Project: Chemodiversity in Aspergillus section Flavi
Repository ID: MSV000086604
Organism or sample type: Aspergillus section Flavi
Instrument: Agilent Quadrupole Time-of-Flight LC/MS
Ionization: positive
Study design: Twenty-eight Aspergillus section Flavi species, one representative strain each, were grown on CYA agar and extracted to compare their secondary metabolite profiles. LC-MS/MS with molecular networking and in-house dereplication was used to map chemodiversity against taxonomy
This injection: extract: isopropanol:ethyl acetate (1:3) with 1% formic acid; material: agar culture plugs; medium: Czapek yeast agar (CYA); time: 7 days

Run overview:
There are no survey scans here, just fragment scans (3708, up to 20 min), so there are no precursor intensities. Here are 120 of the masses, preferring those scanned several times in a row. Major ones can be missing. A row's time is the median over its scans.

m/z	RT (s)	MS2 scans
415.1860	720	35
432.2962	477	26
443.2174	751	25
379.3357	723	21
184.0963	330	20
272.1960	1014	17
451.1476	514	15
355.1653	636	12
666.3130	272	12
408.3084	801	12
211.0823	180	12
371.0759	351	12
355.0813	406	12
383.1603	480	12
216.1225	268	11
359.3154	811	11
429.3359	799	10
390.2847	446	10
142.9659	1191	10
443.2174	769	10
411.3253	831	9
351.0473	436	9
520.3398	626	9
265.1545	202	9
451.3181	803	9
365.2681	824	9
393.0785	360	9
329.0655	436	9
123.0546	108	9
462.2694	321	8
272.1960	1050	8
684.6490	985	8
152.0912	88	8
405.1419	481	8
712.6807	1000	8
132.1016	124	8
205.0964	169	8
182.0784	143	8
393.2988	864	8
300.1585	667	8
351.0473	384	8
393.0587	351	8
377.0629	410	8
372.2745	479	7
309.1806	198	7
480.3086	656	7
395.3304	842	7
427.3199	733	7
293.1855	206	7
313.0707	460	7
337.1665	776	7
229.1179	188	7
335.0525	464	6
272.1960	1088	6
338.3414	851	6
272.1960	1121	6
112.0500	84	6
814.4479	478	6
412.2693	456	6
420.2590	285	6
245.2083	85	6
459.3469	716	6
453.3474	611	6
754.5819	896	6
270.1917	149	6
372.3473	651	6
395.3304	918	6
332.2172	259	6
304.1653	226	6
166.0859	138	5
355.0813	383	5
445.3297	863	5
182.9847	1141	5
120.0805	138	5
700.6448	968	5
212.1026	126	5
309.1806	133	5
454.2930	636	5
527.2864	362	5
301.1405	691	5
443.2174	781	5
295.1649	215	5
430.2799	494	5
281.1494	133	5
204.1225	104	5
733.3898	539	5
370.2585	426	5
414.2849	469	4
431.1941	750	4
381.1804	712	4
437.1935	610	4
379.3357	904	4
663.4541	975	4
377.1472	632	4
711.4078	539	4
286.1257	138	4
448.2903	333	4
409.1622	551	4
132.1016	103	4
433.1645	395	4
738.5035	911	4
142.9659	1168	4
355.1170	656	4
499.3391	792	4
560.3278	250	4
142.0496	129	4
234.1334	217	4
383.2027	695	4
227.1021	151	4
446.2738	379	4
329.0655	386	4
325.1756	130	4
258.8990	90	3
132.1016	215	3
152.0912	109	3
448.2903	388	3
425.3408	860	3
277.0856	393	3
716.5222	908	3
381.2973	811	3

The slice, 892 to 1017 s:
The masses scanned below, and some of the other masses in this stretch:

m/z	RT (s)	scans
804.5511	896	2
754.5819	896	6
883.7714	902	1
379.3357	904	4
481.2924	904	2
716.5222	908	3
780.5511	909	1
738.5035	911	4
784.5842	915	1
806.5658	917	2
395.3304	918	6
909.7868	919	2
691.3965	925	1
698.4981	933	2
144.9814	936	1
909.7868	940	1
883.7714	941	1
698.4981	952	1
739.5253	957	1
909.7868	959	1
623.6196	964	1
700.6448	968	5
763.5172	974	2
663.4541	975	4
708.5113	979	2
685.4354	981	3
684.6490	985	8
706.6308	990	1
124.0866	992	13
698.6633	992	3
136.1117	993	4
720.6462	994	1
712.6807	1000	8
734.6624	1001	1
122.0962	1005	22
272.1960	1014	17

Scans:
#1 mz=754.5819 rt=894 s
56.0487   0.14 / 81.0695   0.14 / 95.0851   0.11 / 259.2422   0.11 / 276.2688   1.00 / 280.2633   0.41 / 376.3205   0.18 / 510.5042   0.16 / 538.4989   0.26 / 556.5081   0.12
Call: Ion C43H80NO9+, likely [M+H]+ of C43H79NO9; structure open. Estimated probability 0.90.
Annotated peaks:
- 56.0487 C3H6N+
- 81.0695 C6H9+
- 95.0851 C7H11+
- 259.2422 C19H31+
- 276.2688 C19H34N+
- 280.2633 C18H34NO+
- 376.3205 C24H42NO2+
- 510.5042 C36H64N+
- 556.5081 C37H66NO2+

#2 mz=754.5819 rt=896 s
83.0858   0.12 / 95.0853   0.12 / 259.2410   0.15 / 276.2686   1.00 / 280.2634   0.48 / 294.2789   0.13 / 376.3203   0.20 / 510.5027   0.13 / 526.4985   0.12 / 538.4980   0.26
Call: Ion C43H80NO9+, likely [M+H]+ of C43H79NO9; structure open. Estimated probability 0.90.
Annotated peaks:
- 83.0858 C6H11+
- 95.0853 C7H11+
- 259.2410 C19H31+
- 276.2686 C19H34N+
- 280.2634 C18H34NO+
- 294.2789 C19H36NO+
- 376.3203 C24H42NO2+
- 510.5027 C36H64N+
- 526.4985 C36H64NO+

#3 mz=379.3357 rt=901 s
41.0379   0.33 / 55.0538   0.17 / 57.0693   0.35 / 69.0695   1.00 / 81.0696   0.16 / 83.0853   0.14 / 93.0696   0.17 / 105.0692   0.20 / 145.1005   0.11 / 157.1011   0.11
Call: Composition C28H43+; not identified further. This scan alone may not settle the call. Estimated probability 0.98.
Annotated peaks:
- 41.0379 C3H5+
- 55.0538 C4H7+
- 57.0693 C4H9+
- 69.0695 C5H9+
- 81.0696 C6H9+
- 83.0853 C6H11+
- 93.0696 C7H9+
- 105.0692 C8H9+
- 145.1005 C11H13+
- 157.1011 C12H13+
Possible structures (probability):
- Ergosterol, CC(C)C(C)C=CC(C)C1CCC2C3=CC=C4CC(O)CCC4(C)C3CCC21C as [M+H-H2O]+: 0.23
- CC(C)C(C)C=CC(C)C1CCC2C3C(O)C=C4CC(O)CCC4(C)C3CCC12C as [M+H-2H2O]+: 0.07
- CC1=C(C=CC2=CCCC3(C)C2CCC3C(C)C=CC(C)C(C)C)CC(O)CC1 as [M+H-H2O]+: 0.04
- ergosta-7,22-diene-3beta,6beta-diol, CC(C)C(C)C=CC(C)C1CCC2C3=CC(O)C4CC(O)CCC4(C)C3CCC21C as [M+H-2H2O]+: 0.03
- other: 0.63

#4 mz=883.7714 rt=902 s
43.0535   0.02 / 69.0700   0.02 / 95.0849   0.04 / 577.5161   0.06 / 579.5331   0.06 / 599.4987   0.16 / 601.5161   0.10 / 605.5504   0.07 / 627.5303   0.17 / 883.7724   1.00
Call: Ion C55H104NaO6+, likely [M+Na]+ of C55H104O6; structure open. Estimated probability 0.93.
Annotated peaks:
- 43.0535 C3H7+
- 69.0700 C5H9+
- 95.0849 C7H11+
- 599.4987 C37H68NaO4+
- 627.5303 C39H72NaO4+
- 883.7724 C55H104NaO6+ (precursor)

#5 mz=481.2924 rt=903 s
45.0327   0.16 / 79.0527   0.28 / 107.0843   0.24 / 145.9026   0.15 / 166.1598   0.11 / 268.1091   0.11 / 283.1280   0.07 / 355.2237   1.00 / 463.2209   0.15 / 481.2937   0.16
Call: Ion C28H42NaO5+, likely [M+Na]+ of C28H42O5; structure open. This scan alone may not settle the call. Estimated probability 0.72.
Annotated peaks:
- 45.0327 C2H5O+
- 107.0843 C8H11+
- 283.1280 C16H20NaO3+
- 481.2937 C28H42NaO5+ (precursor)
Possible structures for C28H42O5 [M+Na]+ (probability):
- Chaxine B, CC(C)C(C)C=CC(C)C1CCC2C(=CC(=O)OC3(C)CCC(O)CC3=O)C(=O)CCC21C: 0.29
- other: 0.71

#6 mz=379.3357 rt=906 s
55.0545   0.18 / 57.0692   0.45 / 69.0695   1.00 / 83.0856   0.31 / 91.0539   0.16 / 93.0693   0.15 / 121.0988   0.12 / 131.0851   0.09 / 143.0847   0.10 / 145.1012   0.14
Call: Composition C28H43+; not identified further. Estimated probability 0.98. Class: Steroids and steroid derivatives. This scan alone may not settle the call.
Annotated peaks:
- 55.0545 C4H7+
- 57.0692 C4H9+
- 69.0695 C5H9+
- 83.0856 C6H11+
- 91.0539 C7H7+
- 93.0693 C7H9+
- 131.0851 C10H11+
- 143.0847 C11H11+
- 145.1012 C11H13+
Possible structures (probability):
- Ergosterol, CC(C)C(C)C=CC(C)C1CCC2C3=CC=C4CC(O)CCC4(C)C3CCC21C as [M+H-H2O]+: 0.23
- CC(C)C(C)C=CC(C)C1CCC2C3C(O)C=C4CC(O)CCC4(C)C3CCC12C as [M+H-2H2O]+: 0.07
- CC1=C(C=CC2=CCCC3(C)C2CCC3C(C)C=CC(C)C(C)C)CC(O)CC1 as [M+H-H2O]+: 0.04
- ergosta-7,22-diene-3beta,6beta-diol, CC(C)C(C)C=CC(C)C1CCC2C3=CC(O)C4CC(O)CCC4(C)C3CCC21C as [M+H-2H2O]+: 0.03
- other: 0.63

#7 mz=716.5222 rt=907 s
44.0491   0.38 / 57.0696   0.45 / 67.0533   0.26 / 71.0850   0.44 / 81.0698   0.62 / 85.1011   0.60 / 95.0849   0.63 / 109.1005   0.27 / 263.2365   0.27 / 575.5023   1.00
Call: PE 34:2, C39H74NO8P, [M+H]+; phosphatidylethanolamine by its class-specific fragments. Only the total of carbons and double bonds is known.
Annotated peaks:
- 44.0491 C2H6N+
- 57.0696 C4H9+
- 67.0533 C5H7+
- 71.0850 C5H11+
- 81.0698 C6H9+
- 85.1011 C6H13+
- 95.0849 C7H11+
- 109.1005 C8H13+
- 263.2365 C18H31O+
- 575.5023 C37H67O4+

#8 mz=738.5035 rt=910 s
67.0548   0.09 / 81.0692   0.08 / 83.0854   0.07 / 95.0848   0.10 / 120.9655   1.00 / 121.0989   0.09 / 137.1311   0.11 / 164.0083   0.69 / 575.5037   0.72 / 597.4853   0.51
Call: Comes out with scan 7, and together they fit one molecule, C39H74NO8P, as [M+H]+ there and [M+Na]+ here. The ion is then C39H74NNaO8P+.
Annotated peaks:
- 67.0548 C5H7+
- 81.0692 C6H9+
- 83.0854 C6H11+
- 95.0848 C7H11+
- 164.0083 C2H8NNaO4P+
- 575.5037 C37H67O4+

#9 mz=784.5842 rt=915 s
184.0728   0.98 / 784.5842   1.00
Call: Ion C44H83NO8P+, likely [M+H]+ of C44H82NO8P; structure open. Estimated probability 0.93.
Annotated peaks:
- 184.0728 C5H15NO4P+
- 784.5842 C44H83NO8P+ (precursor)

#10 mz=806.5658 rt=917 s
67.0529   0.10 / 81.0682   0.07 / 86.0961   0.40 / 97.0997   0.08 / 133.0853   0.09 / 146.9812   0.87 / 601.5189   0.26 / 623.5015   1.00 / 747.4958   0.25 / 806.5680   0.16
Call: Appears at about the same time as scan 9, and together they fit one molecule, C44H82NO8P, as [M+H]+ there and [M+Na]+ here. That would make the ion C44H82NNaO8P+.
Annotated peaks:
- 86.0961 C5H12N+
- 146.9812 C2H5NaO4P+
- 747.4958 C41H73NaO8P+ loss of C3H9N
- 806.5680 C44H82NNaO8P+ (precursor)

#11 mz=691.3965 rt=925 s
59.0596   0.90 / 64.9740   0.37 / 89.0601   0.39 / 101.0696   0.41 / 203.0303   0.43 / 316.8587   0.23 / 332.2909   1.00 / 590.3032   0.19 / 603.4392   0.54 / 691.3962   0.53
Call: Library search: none. No formula scored well. Low-mass fragments fit 89.0601 C4H9O2+, 59.0596 C2H7N2+.

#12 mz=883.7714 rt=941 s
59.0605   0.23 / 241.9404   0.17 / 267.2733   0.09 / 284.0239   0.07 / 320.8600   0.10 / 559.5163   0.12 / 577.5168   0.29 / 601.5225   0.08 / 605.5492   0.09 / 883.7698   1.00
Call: Ion formula probably C55H104NaO6+.

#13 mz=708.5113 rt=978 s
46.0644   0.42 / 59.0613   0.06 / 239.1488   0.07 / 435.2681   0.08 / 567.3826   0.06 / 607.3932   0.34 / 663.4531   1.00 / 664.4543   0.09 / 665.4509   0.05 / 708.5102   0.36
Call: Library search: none. No formula scored well. Losses from the precursor: C2H7N to 663.4531. Low-mass fragments fit 46.0644 C2H8N+.

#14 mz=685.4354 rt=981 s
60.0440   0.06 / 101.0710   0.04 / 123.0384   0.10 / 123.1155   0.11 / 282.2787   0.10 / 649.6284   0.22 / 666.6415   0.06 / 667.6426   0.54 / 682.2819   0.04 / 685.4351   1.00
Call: Ion formula probably C42H63NaO4P+. Another ion of the same compound would help confirm this.

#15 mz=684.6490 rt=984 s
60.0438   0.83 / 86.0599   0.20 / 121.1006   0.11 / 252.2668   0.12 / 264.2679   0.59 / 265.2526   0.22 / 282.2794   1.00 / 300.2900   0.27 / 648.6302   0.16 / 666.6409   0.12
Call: Composition C42H86NO5+; not identified further. Estimated probability 1.00.
Annotated peaks:
- 60.0438 C2H6NO+
- 86.0599 C4H8NO+
- 121.1006 C9H13+
- 252.2668 C17H34N+
- 264.2679 C18H34N+
- 265.2526 C18H33O+
- 282.2794 C18H36NO+
- 300.2900 C18H38NO2+
- 648.6302 C42H82NO3+ loss of 2 H2O
- 666.6409 C42H84NO4+ loss of H2O

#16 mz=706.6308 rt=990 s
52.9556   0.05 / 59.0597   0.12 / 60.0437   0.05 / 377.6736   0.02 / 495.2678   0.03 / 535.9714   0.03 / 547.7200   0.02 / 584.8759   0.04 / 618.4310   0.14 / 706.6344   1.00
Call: Composition C42H85NNaO5+; not identified further. Another ion of the same compound would help confirm this.

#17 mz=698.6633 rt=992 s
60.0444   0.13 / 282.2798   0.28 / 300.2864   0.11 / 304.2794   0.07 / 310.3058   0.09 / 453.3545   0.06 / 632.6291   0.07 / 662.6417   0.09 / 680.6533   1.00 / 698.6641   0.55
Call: Tentatively the lipid Cer 43:0;O4 (C43H87NO5, [M+H]+). Estimated probability 0.58.
Annotated peaks:
- 60.0444 C2H6NO+
- 282.2798 C18H36NO+
- 632.6291 C42H82NO2+
- 662.6417 C43H84NO3+ loss of 2 H2O
- 680.6533 C43H86NO4+ loss of H2O
- 698.6641 C43H88NO5+ (precursor)

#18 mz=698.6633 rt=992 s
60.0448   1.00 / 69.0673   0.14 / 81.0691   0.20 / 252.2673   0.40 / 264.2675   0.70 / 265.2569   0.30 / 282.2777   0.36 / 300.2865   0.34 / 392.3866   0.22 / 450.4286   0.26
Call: Ion C43H88NO5+, likely [M+H]+ of C43H87NO5; structure open. Estimated probability 0.88.
Annotated peaks:
- 60.0448 C2H6NO+
- 81.0691 C6H9+
- 252.2673 C17H34N+
- 264.2675 C18H34N+
- 282.2777 C18H36NO+

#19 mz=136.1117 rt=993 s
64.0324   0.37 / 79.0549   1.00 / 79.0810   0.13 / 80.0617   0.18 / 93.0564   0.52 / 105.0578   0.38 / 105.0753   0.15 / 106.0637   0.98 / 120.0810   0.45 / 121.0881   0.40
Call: Composition C9H14N+; not identified further. This scan alone may not settle the call. Estimated probability 0.98.
Annotated peaks:
- 79.0549 C6H7+ loss of C3H7N
- 93.0564 C6H7N+•
- 120.0810 C8H10N+ loss of CH4
- 121.0881 C8H11N+•

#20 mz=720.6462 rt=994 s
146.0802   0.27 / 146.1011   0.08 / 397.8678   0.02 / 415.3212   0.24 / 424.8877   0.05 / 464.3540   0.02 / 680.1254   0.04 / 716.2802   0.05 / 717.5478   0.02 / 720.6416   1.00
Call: Elutes with scan 17, and together they fit one molecule, C43H87NO5, as [M+H]+ there and [M+Na]+ here. So this ion is probably C43H87NNaO5+.

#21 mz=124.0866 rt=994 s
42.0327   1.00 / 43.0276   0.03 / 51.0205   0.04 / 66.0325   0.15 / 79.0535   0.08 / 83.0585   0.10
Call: Composition C6H10N3+; not identified further. This scan alone may not settle the call.

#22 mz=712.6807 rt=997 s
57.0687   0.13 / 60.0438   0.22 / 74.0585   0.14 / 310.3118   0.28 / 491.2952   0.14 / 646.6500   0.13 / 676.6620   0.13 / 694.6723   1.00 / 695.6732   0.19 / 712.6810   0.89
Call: Likely the lipid Cer 44:0;O4 (C44H89NO5, [M+H]+). Estimated probability 0.75.
Annotated peaks:
- 57.0687 C4H9+
- 60.0438 C2H6NO+
- 646.6500 C43H84NO2+
- 676.6620 C44H86NO3+ loss of 2 H2O
- 694.6723 C44H88NO4+ loss of H2O
- 712.6810 C44H90NO5+ (precursor)

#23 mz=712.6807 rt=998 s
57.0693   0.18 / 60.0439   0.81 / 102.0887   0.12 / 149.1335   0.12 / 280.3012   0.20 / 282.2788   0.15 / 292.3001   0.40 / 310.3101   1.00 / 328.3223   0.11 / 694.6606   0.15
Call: Ion C44H90NO5+, likely [M+H]+ of C44H89NO5; structure open. Estimated probability 0.95.
Annotated peaks:
- 57.0693 C4H9+
- 60.0439 C2H6NO+
- 282.2788 C18H36NO+
- 292.3001 C20H38N+
- 310.3101 C20H40NO+
- 328.3223 C20H42NO2+

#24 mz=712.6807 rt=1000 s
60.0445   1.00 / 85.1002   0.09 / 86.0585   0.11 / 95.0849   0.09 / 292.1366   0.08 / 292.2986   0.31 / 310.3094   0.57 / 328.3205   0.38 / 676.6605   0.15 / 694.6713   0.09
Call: Composition C44H90NO5+; not identified further. Estimated probability 1.00.
Annotated peaks:
- 60.0445 C2H6NO+
- 85.1002 C6H13+
- 95.0849 C7H11+
- 292.2986 C20H38N+
- 310.3094 C20H40NO+
- 328.3205 C20H42NO2+
- 676.6605 C44H86NO3+ loss of 2 H2O
- 694.6713 C44H88NO4+ loss of H2O

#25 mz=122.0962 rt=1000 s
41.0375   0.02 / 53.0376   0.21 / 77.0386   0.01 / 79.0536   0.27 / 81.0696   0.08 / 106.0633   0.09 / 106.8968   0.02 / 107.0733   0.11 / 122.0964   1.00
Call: Composition C8H12N+; not identified further. Estimated probability 1.00.
Annotated peaks:
- 41.0375 C3H5+ loss of C5H7N
- 53.0376 C4H5+ loss of C4H7N
- 79.0536 C6H7+ loss of C2H5N
- 81.0696 C6H9+ loss of C2H3N
- 107.0733 C7H9N+•
- 122.0964 C8H12N+ (precursor)

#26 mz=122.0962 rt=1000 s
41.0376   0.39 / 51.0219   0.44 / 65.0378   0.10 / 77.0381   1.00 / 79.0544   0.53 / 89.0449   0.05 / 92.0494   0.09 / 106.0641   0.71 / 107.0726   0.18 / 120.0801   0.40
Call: Ion C8H12N+, likely [M+H]+ of C8H11N; structure open. Estimated probability 0.97.
Annotated peaks:
- 41.0376 C3H5+ loss of C5H7N
- 51.0219 C4H3+ loss of C4H9N
- 65.0378 C5H5+ loss of C3H7N
- 77.0381 C6H5+ loss of C2H7N
- 79.0544 C6H7+ loss of C2H5N
- 92.0494 C6H6N+ loss of C2H6
- 106.0641 C7H8N+ loss of CH4
- 107.0726 C7H9N+•
Possible structures for C8H11N [M+H]+ (probability):
- 2,4,6-Trimethylpyridine, Cc1cc(C)nc(C)c1: 0.28
- 2,3,6-trimethylpyridine, Cc1ccc(C)c(C)n1: 0.06
- 2,3,5-Trimethylpyridine, Cc1cnc(C)c(C)c1: 0.04
- other: 0.62

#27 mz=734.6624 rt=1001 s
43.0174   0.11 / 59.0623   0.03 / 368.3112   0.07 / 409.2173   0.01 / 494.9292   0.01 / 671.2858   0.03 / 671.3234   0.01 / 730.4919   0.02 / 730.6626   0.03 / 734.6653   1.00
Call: Elutes with scan 22, and together they fit one molecule, C44H89NO5, as [M+H]+ there and [M+Na]+ here. Likely the lipid Cer 44:0;O4 (C44H89NO5, [M+Na]+). Another ion of the same compound would help confirm this. Estimated probability 0.86.
Annotated peaks:
- 43.0174 C2H3O+
- 368.3112 C20H43NNaO3+
- 734.6653 C44H89NNaO5+ (precursor)

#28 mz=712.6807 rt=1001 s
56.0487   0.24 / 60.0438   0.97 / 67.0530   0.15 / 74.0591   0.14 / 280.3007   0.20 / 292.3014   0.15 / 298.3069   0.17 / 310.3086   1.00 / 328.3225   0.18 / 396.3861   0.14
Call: Ion C44H90NO5+, likely [M+H]+ of C44H89NO5; structure open. Estimated probability 0.94.
Annotated peaks:
- 56.0487 C3H6N+
- 60.0438 C2H6NO+
- 74.0591 C3H8NO+
- 280.3007 C19H38N+
- 310.3086 C20H40NO+

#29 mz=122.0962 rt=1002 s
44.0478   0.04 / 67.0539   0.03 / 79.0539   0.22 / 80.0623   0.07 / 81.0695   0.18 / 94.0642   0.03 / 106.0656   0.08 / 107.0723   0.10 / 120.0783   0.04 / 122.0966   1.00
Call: Composition C8H12N+; not identified further. Estimated probability 1.00.
Annotated peaks:
- 67.0539 C5H7+ loss of C3H5N
- 79.0539 C6H7+ loss of C2H5N
- 81.0695 C6H9+ loss of C2H3N
- 94.0642 C6H8N+ loss of C2H4
- 106.0656 C7H8N+ loss of CH4
- 107.0723 C7H9N+•
- 122.0966 C8H12N+ (precursor)

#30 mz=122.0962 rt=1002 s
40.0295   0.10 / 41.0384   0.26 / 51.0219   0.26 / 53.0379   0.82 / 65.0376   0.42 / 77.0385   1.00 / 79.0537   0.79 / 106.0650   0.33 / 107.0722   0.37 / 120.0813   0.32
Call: Composition C8H12N+; not identified further. Estimated probability 1.00. Class: Pyridines and derivatives.
Annotated peaks:
- 41.0384 C3H5+ loss of C5H7N
- 51.0219 C4H3+ loss of C4H9N
- 53.0379 C4H5+ loss of C4H7N
- 65.0376 C5H5+ loss of C3H7N
- 77.0385 C6H5+ loss of C2H7N
- 79.0537 C6H7+ loss of C2H5N
- 106.0650 C7H8N+ loss of CH4
- 107.0722 C7H9N+•

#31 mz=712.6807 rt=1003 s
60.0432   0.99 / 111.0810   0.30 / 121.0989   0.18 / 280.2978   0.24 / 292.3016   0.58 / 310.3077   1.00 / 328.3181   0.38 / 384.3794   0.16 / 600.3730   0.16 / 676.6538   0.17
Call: Likely the lipid Cer 44:0;O4 (C44H89NO5, [M+H]+). Estimated probability 0.77.
Annotated peaks:
- 60.0432 C2H6NO+
- 111.0810 C7H11O+
- 280.2978 C19H38N+
- 310.3077 C20H40NO+

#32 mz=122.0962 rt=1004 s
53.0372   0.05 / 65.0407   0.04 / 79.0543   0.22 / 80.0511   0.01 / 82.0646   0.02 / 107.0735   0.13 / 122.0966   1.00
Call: Ion C8H12N+, likely [M+H]+ of C8H11N; structure open. Estimated probability 0.93.
Annotated peaks:
- 79.0543 C6H7+ loss of C2H5N
- 82.0646 C5H8N+ loss of C3H4
- 107.0735 C7H9N+•
- 122.0966 C8H12N+ (precursor)
Possible structures for C8H11N [M+H]+ (probability):
- 2,4,6-Trimethylpyridine, Cc1cc(C)nc(C)c1: 0.48
- 2,3,6-trimethylpyridine, Cc1ccc(C)c(C)n1: 0.06
- other: 0.46

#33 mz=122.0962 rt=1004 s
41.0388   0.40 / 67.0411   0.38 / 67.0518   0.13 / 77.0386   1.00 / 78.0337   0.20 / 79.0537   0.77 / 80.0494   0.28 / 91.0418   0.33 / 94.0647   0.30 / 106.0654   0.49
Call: Ion C8H12N+, likely [M+H]+ of C8H11N; structure open. Estimated probability 0.94. Class: Pyridines and derivatives.
Annotated peaks:
- 41.0388 C3H5+ loss of C5H7N
- 77.0386 C6H5+ loss of C2H7N
- 78.0337 C5H4N+ loss of C3H8
- 79.0537 C6H7+ loss of C2H5N
- 80.0494 C5H6N+ loss of C3H6
- 94.0647 C6H8N+ loss of C2H4
- 106.0654 C7H8N+ loss of CH4
Possible structures for C8H11N [M+H]+ (probability):
- 2,4,6-Trimethylpyridine, Cc1cc(C)nc(C)c1: 0.28
- 2,3,6-trimethylpyridine, Cc1ccc(C)c(C)n1: 0.06
- 2,3,5-Trimethylpyridine, Cc1cnc(C)c(C)c1: 0.04
- other: 0.62

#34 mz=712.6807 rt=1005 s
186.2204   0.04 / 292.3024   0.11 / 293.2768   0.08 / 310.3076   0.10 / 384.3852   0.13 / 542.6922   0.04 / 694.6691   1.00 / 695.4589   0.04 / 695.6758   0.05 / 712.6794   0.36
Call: Tentatively the lipid Cer 44:0;O4 (C44H89NO5, [M+H]+). This scan alone may not settle the call. Estimated probability 0.69.
Annotated peaks:
- 186.2204 C12H28N+
- 694.6691 C44H88NO4+ loss of H2O
- 712.6794 C44H90NO5+ (precursor)

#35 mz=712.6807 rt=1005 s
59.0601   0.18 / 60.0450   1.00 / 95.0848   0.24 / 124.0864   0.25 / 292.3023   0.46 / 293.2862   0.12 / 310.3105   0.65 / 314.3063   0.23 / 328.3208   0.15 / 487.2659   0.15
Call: Tentatively the lipid Cer 44:0;O4 (C44H89NO5, [M+H]+). Estimated probability 0.65.
Annotated peaks:
- 60.0450 C2H6NO+
- 95.0848 C7H11+
- 310.3105 C20H40NO+
- 314.3063 C19H40NO2+
- 328.3208 C20H42NO2+

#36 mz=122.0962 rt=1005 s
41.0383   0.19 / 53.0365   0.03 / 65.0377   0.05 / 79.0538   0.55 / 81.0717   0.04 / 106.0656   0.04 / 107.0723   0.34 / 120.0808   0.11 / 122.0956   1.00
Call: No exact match. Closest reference: 3-methylpyridine, Cc1cccnc1 ([M+H]+ 94.0651), shifted by +28.0313 (+C2H4). So [M+H]+ of C8H11N. Treat the relationship as a lead only.
Annotated peaks:
- 41.0383 C3H5+ loss of C5H7N
- 65.0377 C5H5+ loss of C3H7N
- 79.0538 C6H7+ loss of C2H5N
- 106.0656 C7H8N+ loss of CH4
- 107.0723 C7H9N+•
- 122.0956 C8H12N+ (precursor)

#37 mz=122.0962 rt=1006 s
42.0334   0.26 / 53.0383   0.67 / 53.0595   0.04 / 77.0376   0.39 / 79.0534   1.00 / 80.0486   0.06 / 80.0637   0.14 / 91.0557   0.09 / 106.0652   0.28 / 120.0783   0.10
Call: Composition C8H12N+; not identified further. Estimated probability 1.00.
Annotated peaks:
- 42.0334 C2H4N+ loss of C6H8
- 53.0383 C4H5+ loss of C4H7N
- 77.0376 C6H5+ loss of C2H7N
- 79.0534 C6H7+ loss of C2H5N
- 80.0486 C5H6N+ loss of C3H6
- 106.0652 C7H8N+ loss of CH4

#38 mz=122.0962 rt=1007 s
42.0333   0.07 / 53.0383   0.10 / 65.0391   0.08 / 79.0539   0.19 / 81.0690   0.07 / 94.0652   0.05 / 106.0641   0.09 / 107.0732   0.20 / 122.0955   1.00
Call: Composition C8H12N+; not identified further. Estimated probability 1.00. Class: Pyridines and derivatives.
Annotated peaks:
- 42.0333 C2H4N+ loss of C6H8
- 53.0383 C4H5+ loss of C4H7N
- 65.0391 C5H5+ loss of C3H7N
- 79.0539 C6H7+ loss of C2H5N
- 81.0690 C6H9+ loss of C2H3N
- 94.0652 C6H8N+ loss of C2H4
- 106.0641 C7H8N+ loss of CH4
- 107.0732 C7H9N+•
- 122.0955 C8H12N+ (precursor)

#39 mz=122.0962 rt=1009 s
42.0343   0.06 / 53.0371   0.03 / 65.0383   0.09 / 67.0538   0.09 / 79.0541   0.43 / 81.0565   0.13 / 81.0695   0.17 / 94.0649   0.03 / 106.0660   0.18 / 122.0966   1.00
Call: Composition C8H12N+; not identified further. Estimated probability 1.00. Class: Pyridines and derivatives.
Annotated peaks:
- 42.0343 C2H4N+ loss of C6H8
- 65.0383 C5H5+ loss of C3H7N
- 67.0538 C5H7+ loss of C3H5N
- 79.0541 C6H7+ loss of C2H5N
- 81.0695 C6H9+ loss of C2H3N
- 94.0649 C6H8N+ loss of C2H4
- 122.0966 C8H12N+ (precursor)

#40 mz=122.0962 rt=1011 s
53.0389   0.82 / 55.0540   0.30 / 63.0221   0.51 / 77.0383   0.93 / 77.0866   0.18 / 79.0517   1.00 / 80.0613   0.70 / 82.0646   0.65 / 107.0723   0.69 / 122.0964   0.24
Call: Composition C8H12N+; not identified further. Estimated probability 1.00.
Annotated peaks:
- 53.0389 C4H5+ loss of C4H7N
- 55.0540 C4H7+ loss of C4H5N
- 63.0221 C5H3+ loss of C3H9N
- 77.0383 C6H5+ loss of C2H7N
- 82.0646 C5H8N+ loss of C3H4
- 107.0723 C7H9N+•
- 122.0964 C8H12N+ (precursor)

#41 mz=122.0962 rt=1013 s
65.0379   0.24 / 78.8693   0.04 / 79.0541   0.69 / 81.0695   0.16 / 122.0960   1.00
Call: Composition C8H12N+; not identified further. Estimated probability 1.00.
Annotated peaks:
- 65.0379 C5H5+ loss of C3H7N
- 79.0541 C6H7+ loss of C2H5N
- 81.0695 C6H9+ loss of C2H3N
- 122.0960 C8H12N+ (precursor)

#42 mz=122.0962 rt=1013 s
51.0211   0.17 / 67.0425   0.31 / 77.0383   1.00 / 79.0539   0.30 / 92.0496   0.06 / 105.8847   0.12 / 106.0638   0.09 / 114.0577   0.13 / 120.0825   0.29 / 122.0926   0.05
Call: Ion C8H12N+, likely [M+H]+ of C8H11N; structure open. Estimated probability 0.99. Class: Benzene and substituted derivatives.
Annotated peaks:
- 77.0383 C6H5+ loss of C2H7N
- 79.0539 C6H7+ loss of C2H5N
- 92.0496 C6H6N+ loss of C2H6

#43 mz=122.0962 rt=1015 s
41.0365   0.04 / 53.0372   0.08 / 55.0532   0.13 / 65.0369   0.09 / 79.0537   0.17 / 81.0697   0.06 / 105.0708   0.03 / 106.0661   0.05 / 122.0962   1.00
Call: Composition C8H12N+; not identified further. Estimated probability 0.96. Class: Pyridines and derivatives. This scan alone may not settle the call.
Annotated peaks:
- 55.0532 C4H7+ loss of C4H5N
- 79.0537 C6H7+ loss of C2H5N
- 81.0697 C6H9+ loss of C2H3N
- 122.0962 C8H12N+ (precursor)

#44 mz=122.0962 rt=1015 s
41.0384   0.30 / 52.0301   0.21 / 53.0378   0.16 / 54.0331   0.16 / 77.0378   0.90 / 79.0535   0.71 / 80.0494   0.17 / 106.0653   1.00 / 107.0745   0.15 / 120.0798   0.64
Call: Ion C8H12N+, likely [M+H]+ of C8H11N; structure open. Estimated probability 0.98. Class: Pyridines and derivatives.
Annotated peaks:
- 41.0384 C3H5+ loss of C5H7N
- 53.0378 C4H5+ loss of C4H7N
- 54.0331 C3H4N+ loss of C5H8
- 77.0378 C6H5+ loss of C2H7N
- 79.0535 C6H7+ loss of C2H5N
- 80.0494 C5H6N+ loss of C3H6
- 106.0653 C7H8N+ loss of CH4
Possible structures for C8H11N [M+H]+ (probability):
- 2,4,6-Trimethylpyridine, Cc1cc(C)nc(C)c1: 0.22
- 2,3,6-trimethylpyridine, Cc1ccc(C)c(C)n1: 0.06
- 2,3,5-Trimethylpyridine, Cc1cnc(C)c(C)c1: 0.05
- 2,4,5-trimethylpyridine, Cc1cc(C)c(C)cn1: 0.04
- other: 0.63

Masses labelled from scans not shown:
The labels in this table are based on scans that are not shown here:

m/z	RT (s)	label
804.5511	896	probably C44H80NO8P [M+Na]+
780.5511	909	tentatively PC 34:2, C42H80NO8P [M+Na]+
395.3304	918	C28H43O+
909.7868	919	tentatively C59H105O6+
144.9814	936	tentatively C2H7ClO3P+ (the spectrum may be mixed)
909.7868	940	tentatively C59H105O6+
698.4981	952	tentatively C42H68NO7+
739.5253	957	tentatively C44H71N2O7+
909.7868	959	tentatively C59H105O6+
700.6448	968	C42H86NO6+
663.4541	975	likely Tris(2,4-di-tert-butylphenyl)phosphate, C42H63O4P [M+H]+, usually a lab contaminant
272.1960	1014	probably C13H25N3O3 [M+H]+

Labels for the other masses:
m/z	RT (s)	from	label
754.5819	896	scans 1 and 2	probably C43H79NO9 [M+H]+
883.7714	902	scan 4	probably C55H104O6 [M+Na]+
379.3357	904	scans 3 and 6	probably C28H43+
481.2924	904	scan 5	probably C28H42O5 [M+Na]+
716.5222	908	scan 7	PE 34:2, C39H74NO8P [M+H]+
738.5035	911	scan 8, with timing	probably [M+Na]+ of the molecule that gives 716.5222 (PE 34:2)
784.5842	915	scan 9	probably C44H82NO8P [M+H]+
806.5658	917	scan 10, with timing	probably [M+Na]+ of the molecule that gives 784.5842 (C44H82NO8P)
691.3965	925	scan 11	unlabelled
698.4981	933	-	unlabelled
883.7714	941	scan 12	tentatively C55H104NaO6+
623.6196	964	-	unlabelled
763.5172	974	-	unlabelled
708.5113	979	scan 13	unlabelled
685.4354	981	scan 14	tentatively C42H63NaO4P+
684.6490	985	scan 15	C42H86NO5+
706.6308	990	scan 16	probably C42H85NNaO5+
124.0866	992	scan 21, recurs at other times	probably C6H10N3+ (perhaps background, or a peak's tail)
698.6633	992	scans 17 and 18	tentatively Cer 43:0;O4, C43H87NO5 [M+H]+
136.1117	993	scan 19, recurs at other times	probably C9H14N+ (perhaps background, or a peak's tail)
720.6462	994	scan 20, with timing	probably [M+Na]+ of the molecule that gives 698.6633 (tentatively Cer 43:0;O4)
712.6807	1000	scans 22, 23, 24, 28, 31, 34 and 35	likely Cer 44:0;O4, C44H89NO5 [M+H]+
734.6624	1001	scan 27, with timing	probably [M+Na]+ of the molecule that gives 712.6807 (likely Cer 44:0;O4)
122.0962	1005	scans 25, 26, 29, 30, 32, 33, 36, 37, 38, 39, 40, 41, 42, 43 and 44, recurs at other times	probably C8H11N [M+H]+ (perhaps background, or a peak's tail)

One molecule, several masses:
- At 908 s, 2 masses probably come from one molecule, PE 34:2 (C39H74NO8P): 716.5222 [M+H]+ and 738.5035 [M+Na]+.
- At 915 s, 2 masses probably come from one molecule, C44H82NO8P: 784.5842 [M+H]+ and 806.5658 [M+Na]+.
- At 992 s, 2 masses probably come from one molecule, tentatively Cer 43:0;O4 (C43H87NO5): 698.6633 [M+H]+ and 720.6462 [M+Na]+.
- At 1000 s, 2 masses probably come from one molecule, likely Cer 44:0;O4 (C44H89NO5): 712.6807 [M+H]+ and 734.6624 [M+Na]+.